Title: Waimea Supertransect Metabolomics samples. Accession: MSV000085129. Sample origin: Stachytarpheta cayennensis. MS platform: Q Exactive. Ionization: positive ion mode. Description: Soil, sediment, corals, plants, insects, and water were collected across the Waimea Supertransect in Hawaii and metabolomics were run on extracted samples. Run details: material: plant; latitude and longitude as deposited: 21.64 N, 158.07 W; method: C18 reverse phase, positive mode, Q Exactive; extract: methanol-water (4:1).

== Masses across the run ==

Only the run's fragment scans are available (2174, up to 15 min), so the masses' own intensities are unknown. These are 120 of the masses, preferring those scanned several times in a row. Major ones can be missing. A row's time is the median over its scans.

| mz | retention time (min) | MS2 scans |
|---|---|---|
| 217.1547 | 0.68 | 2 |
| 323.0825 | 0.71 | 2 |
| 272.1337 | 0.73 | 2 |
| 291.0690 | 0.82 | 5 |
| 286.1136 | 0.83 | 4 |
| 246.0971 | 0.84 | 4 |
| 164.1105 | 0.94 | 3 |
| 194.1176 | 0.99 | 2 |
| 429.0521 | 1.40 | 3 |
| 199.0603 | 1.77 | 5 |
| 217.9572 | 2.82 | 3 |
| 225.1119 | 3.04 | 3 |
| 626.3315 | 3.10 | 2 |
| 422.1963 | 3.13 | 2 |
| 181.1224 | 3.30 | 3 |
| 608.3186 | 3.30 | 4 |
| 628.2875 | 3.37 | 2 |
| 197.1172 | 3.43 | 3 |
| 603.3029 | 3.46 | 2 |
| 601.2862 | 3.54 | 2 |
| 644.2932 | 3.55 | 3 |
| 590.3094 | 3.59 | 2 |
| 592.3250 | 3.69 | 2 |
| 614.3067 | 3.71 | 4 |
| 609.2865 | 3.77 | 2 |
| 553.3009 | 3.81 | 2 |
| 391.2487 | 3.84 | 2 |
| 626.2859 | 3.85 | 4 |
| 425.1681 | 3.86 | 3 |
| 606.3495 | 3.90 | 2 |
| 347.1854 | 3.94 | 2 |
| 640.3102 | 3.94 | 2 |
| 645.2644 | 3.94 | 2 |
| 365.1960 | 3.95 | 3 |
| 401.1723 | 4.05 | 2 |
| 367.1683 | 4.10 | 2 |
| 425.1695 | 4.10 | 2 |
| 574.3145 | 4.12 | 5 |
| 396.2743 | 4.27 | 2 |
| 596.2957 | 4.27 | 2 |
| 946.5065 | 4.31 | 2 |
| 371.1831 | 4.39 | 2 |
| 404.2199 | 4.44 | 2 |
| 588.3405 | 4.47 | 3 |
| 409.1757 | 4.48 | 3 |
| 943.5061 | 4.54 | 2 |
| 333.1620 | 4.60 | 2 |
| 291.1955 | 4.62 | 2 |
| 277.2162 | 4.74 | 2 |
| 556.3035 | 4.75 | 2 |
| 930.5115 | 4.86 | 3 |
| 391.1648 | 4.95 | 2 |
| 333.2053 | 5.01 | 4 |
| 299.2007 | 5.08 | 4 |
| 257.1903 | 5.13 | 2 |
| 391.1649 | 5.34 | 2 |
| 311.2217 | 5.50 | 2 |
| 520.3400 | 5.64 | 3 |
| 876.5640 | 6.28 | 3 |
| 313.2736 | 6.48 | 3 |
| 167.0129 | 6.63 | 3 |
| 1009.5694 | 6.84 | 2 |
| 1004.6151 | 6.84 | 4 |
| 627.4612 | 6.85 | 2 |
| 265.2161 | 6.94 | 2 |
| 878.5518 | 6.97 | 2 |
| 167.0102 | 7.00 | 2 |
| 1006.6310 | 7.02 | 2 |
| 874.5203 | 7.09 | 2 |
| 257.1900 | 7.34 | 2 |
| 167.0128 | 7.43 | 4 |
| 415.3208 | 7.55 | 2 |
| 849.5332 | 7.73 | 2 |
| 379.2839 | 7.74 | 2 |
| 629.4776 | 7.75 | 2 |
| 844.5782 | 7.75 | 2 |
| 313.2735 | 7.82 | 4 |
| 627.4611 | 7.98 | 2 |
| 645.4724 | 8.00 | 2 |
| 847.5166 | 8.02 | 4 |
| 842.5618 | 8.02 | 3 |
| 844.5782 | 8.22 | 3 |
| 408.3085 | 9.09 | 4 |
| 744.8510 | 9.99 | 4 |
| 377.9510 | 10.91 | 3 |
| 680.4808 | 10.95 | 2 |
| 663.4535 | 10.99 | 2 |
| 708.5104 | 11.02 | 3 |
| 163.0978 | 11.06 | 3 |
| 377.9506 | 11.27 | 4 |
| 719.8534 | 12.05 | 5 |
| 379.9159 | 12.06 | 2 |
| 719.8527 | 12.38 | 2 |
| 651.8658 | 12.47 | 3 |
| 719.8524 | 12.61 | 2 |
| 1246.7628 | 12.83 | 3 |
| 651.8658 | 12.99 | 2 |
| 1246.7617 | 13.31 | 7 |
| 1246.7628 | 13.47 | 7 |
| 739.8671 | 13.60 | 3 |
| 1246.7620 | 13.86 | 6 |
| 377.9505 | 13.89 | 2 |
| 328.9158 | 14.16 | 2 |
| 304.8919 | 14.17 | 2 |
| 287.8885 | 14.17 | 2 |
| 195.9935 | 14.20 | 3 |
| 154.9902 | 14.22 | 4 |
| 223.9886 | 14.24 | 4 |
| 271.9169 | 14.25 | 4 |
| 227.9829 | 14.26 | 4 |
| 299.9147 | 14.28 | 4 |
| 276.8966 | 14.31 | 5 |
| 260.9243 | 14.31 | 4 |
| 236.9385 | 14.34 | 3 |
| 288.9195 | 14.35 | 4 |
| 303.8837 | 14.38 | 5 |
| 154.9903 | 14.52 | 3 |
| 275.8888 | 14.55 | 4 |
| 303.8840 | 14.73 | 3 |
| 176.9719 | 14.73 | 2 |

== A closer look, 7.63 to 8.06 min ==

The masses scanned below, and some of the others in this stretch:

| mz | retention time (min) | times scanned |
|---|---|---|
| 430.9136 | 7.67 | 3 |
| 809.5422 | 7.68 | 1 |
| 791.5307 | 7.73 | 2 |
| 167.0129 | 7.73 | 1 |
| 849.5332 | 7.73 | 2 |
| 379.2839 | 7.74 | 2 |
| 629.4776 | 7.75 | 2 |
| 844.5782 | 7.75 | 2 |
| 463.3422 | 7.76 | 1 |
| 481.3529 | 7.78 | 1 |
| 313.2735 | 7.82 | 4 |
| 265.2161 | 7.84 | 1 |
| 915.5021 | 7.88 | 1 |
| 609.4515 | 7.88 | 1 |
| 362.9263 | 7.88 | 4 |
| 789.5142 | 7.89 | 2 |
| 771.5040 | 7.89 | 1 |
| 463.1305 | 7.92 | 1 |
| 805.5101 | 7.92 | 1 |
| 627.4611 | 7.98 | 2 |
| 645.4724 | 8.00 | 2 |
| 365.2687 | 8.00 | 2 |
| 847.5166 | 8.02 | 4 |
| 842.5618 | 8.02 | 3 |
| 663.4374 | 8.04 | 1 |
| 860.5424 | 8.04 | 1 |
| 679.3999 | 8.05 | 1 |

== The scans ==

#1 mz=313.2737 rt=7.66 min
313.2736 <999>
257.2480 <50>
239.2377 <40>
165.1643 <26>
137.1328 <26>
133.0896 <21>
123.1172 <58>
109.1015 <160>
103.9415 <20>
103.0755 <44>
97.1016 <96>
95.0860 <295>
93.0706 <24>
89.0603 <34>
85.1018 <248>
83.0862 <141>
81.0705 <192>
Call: Ion formula C19H37O3+; adduct and structure open. Class: Glycerolipids.

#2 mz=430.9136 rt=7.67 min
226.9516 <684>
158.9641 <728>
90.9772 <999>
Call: Reads as salt cluster ion.

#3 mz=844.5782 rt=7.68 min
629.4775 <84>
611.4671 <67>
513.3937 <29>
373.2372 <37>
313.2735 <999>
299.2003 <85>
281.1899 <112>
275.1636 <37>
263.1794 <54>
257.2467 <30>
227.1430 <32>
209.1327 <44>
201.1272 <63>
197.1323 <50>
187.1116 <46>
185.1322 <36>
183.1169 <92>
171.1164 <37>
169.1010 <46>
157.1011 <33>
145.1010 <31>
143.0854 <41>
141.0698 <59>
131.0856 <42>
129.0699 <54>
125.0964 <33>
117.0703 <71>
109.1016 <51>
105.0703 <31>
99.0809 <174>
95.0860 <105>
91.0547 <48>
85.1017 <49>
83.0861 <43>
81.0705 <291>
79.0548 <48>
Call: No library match. No formula scored well. Low-mass fragments fit 141.0698 C11H9+, 117.0703 C9H9+, 99.0809 C6H11O+, 95.0860 C7H11+, 81.0705 C6H9+.

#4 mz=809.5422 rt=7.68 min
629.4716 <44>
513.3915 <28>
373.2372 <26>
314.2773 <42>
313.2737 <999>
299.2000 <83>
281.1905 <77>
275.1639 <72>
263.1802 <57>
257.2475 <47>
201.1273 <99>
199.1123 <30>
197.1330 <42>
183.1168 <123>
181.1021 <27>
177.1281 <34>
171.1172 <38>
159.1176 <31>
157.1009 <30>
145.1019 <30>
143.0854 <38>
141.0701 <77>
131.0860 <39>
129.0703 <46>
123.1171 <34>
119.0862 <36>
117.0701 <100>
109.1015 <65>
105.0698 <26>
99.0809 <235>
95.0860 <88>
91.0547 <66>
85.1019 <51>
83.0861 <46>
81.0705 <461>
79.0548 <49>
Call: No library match. No formula scored well. Low-mass fragments fit 141.0701 C11H9+, 117.0701 C9H9+, 99.0809 C6H11O+, 95.0860 C7H11+, 81.0705 C6H9+.

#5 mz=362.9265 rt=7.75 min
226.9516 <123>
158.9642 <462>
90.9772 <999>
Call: Reads as salt cluster ion.

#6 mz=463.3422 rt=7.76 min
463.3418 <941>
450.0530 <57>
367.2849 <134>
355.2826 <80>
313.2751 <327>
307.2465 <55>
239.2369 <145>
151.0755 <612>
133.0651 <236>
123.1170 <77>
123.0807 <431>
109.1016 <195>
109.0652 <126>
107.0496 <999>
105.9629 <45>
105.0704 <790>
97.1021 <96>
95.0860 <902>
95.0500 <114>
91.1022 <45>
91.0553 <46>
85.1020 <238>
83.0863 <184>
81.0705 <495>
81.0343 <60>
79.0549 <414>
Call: Ion formula C28H47O5+; adduct and structure open.

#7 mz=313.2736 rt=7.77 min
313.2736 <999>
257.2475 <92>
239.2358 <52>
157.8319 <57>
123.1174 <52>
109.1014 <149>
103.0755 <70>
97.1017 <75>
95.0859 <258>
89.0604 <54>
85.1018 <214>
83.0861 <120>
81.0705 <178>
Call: Ion formula C19H37O3+; adduct and structure open. Class: Glycerolipids.

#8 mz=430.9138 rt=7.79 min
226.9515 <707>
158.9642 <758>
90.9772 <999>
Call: Reads as salt cluster ion.

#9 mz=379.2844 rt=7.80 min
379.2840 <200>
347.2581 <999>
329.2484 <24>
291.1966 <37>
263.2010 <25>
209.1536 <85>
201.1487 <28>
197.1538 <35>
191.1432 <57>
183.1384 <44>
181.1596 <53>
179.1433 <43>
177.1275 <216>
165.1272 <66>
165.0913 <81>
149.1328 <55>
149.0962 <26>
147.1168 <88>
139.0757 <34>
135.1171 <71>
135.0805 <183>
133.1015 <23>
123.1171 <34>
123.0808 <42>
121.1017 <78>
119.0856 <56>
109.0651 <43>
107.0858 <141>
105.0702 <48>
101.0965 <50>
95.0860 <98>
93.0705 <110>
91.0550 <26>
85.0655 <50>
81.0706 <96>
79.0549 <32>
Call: Ion formula C23H39O4+; adduct and structure open.

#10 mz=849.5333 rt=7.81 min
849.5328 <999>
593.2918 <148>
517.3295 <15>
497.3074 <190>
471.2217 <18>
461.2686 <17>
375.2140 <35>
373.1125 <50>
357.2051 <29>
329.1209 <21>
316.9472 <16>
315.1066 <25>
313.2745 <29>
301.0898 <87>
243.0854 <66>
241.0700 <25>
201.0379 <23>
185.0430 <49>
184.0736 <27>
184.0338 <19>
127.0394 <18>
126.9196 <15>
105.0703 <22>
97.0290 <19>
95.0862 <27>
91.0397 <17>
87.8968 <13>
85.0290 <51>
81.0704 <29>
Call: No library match. No formula scored well. Low-mass fragments fit 105.0703 C8H9+, 97.0290 C5H5O2+, 95.0862 C7H11+, 85.0290 C4H5O2+, 81.0704 C6H9+.

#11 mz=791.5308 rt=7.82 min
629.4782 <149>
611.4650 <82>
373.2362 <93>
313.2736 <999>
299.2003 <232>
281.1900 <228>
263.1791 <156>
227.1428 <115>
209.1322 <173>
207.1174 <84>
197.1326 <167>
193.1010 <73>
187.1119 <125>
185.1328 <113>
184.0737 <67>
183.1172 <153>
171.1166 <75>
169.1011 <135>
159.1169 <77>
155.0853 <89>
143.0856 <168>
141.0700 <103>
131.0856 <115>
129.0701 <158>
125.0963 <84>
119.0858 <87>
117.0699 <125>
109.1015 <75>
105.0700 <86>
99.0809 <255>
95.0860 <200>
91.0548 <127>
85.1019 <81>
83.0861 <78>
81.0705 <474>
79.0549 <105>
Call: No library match. No formula scored well. Neutral losses: C6H10O5 to 629.4782. Low-mass fragments fit 143.0856 C11H11+, 129.0701 C10H9+, 99.0809 C6H11O+, 95.0860 C7H11+, 81.0705 C6H9+.

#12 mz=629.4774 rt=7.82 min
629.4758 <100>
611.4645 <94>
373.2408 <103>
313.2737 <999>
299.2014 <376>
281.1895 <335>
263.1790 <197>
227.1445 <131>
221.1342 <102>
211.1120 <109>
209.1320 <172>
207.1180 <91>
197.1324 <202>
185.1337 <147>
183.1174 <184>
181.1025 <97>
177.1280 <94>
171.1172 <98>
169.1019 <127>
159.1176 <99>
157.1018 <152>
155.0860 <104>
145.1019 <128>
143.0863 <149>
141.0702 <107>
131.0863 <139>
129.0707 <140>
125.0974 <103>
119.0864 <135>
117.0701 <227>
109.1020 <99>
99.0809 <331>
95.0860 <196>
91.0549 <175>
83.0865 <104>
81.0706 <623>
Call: [M+H-H2O]+ of C39H66O7; a weak lead is DG(16:0/PGJ2/0:0), CCCCCCCCCCCCCCCC(=O)OCC(CO)OC(=O)CCCC=CCC1C=CC(=O)C1C=CC(O)CCCCC or something close to it.
Chance of each structure for C39H66O7 [M+H-H2O]+:
  DG(16:0/PGJ2/0:0), CCCCCCCCCCCCCCCC(=O)OCC(CO)OC(=O)CCCC=CCC1C=CC(=O)C1C=CC(O)CCCCC, p=6%
  CCCCCCCCCCCCCCCC(=O)OC(CO)COC(=O)CCCC=CCC1C=CC(=O)C1C=CC(O)CCCCC, p=6%
  something else, p=88%

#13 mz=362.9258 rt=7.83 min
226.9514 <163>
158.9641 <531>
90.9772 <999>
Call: Reads as salt cluster ion.

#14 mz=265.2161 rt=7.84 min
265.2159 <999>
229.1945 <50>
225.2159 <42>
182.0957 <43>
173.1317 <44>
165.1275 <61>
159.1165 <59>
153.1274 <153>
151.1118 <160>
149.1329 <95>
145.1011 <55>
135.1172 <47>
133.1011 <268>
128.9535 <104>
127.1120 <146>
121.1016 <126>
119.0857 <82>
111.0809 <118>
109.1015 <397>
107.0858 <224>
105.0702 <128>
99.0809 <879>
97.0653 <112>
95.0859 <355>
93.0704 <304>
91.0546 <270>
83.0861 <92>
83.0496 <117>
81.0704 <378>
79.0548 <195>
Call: Ion formula C17H29O2+; adduct and structure open.

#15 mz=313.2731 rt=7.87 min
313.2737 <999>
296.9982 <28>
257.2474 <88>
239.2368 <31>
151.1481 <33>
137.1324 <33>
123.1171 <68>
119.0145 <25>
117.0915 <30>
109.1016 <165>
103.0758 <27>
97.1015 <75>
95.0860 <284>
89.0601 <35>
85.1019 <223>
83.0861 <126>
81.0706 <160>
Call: Ion formula C19H37O3+; adduct and structure open. Class: Glycerolipids.

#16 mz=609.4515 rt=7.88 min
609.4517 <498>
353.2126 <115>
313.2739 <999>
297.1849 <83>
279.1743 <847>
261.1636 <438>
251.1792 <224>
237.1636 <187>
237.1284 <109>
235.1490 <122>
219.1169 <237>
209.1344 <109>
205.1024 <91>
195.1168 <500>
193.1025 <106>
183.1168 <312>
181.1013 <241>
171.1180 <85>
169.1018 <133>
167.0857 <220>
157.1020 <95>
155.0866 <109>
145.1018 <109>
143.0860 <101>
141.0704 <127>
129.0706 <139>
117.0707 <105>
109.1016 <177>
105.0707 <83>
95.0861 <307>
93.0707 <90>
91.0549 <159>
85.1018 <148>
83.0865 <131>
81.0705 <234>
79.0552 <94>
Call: Tentative composition C39H61O5+.

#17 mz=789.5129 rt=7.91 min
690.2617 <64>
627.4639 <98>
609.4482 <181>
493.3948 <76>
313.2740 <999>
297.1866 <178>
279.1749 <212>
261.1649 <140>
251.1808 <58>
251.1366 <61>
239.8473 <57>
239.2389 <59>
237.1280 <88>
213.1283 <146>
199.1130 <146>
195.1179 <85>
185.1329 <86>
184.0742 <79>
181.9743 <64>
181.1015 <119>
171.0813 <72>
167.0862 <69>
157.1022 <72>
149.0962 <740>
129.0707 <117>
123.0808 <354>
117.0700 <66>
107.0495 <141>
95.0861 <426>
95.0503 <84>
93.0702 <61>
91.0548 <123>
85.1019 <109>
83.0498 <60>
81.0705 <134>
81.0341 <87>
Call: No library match. No formula scored well. Low-mass fragments fit 149.0962 C10H13O+, 123.0808 C8H11O+, 107.0495 C7H7O+, 95.0861 C7H11+, 81.0705 C6H9+.

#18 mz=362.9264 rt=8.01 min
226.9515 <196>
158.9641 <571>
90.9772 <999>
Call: Reads as salt cluster ion.

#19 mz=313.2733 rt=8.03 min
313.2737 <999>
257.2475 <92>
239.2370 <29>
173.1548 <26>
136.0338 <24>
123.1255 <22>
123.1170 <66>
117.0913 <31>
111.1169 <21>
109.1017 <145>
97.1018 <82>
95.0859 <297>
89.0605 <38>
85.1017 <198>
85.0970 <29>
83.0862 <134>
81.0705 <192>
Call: Ion formula C19H37O3+; adduct and structure open.

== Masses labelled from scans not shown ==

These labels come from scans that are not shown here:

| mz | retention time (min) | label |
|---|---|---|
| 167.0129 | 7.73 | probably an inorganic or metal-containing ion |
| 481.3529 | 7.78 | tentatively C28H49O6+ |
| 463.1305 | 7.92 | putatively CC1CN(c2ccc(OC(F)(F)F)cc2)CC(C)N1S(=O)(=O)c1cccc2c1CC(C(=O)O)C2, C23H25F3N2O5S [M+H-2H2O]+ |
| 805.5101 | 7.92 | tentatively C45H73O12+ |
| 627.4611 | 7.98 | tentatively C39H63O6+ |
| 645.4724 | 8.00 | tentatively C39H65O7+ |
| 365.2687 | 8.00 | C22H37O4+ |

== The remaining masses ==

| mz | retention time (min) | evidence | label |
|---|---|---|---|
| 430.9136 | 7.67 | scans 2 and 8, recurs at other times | probably a salt cluster ion (perhaps background, or a peak's tail) |
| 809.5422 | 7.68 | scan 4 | not assigned |
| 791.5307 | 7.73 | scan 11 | not assigned |
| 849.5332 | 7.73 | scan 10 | not assigned |
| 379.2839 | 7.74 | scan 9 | C23H39O4+ |
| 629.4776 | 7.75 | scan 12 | tentatively DG(16:0/PGJ2/0:0) or an isomer, C39H66O7 [M+H-H2O]+ |
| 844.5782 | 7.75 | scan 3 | not assigned |
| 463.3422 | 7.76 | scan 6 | C28H47O5+ |
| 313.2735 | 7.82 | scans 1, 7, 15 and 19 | C19H37O3+ |
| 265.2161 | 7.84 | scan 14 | C17H29O2+ |
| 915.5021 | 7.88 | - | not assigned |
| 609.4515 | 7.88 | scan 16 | tentatively C39H61O5+ |
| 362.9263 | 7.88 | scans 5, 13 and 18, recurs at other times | probably a salt cluster ion (perhaps background, or a peak's tail) |
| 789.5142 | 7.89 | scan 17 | not assigned |
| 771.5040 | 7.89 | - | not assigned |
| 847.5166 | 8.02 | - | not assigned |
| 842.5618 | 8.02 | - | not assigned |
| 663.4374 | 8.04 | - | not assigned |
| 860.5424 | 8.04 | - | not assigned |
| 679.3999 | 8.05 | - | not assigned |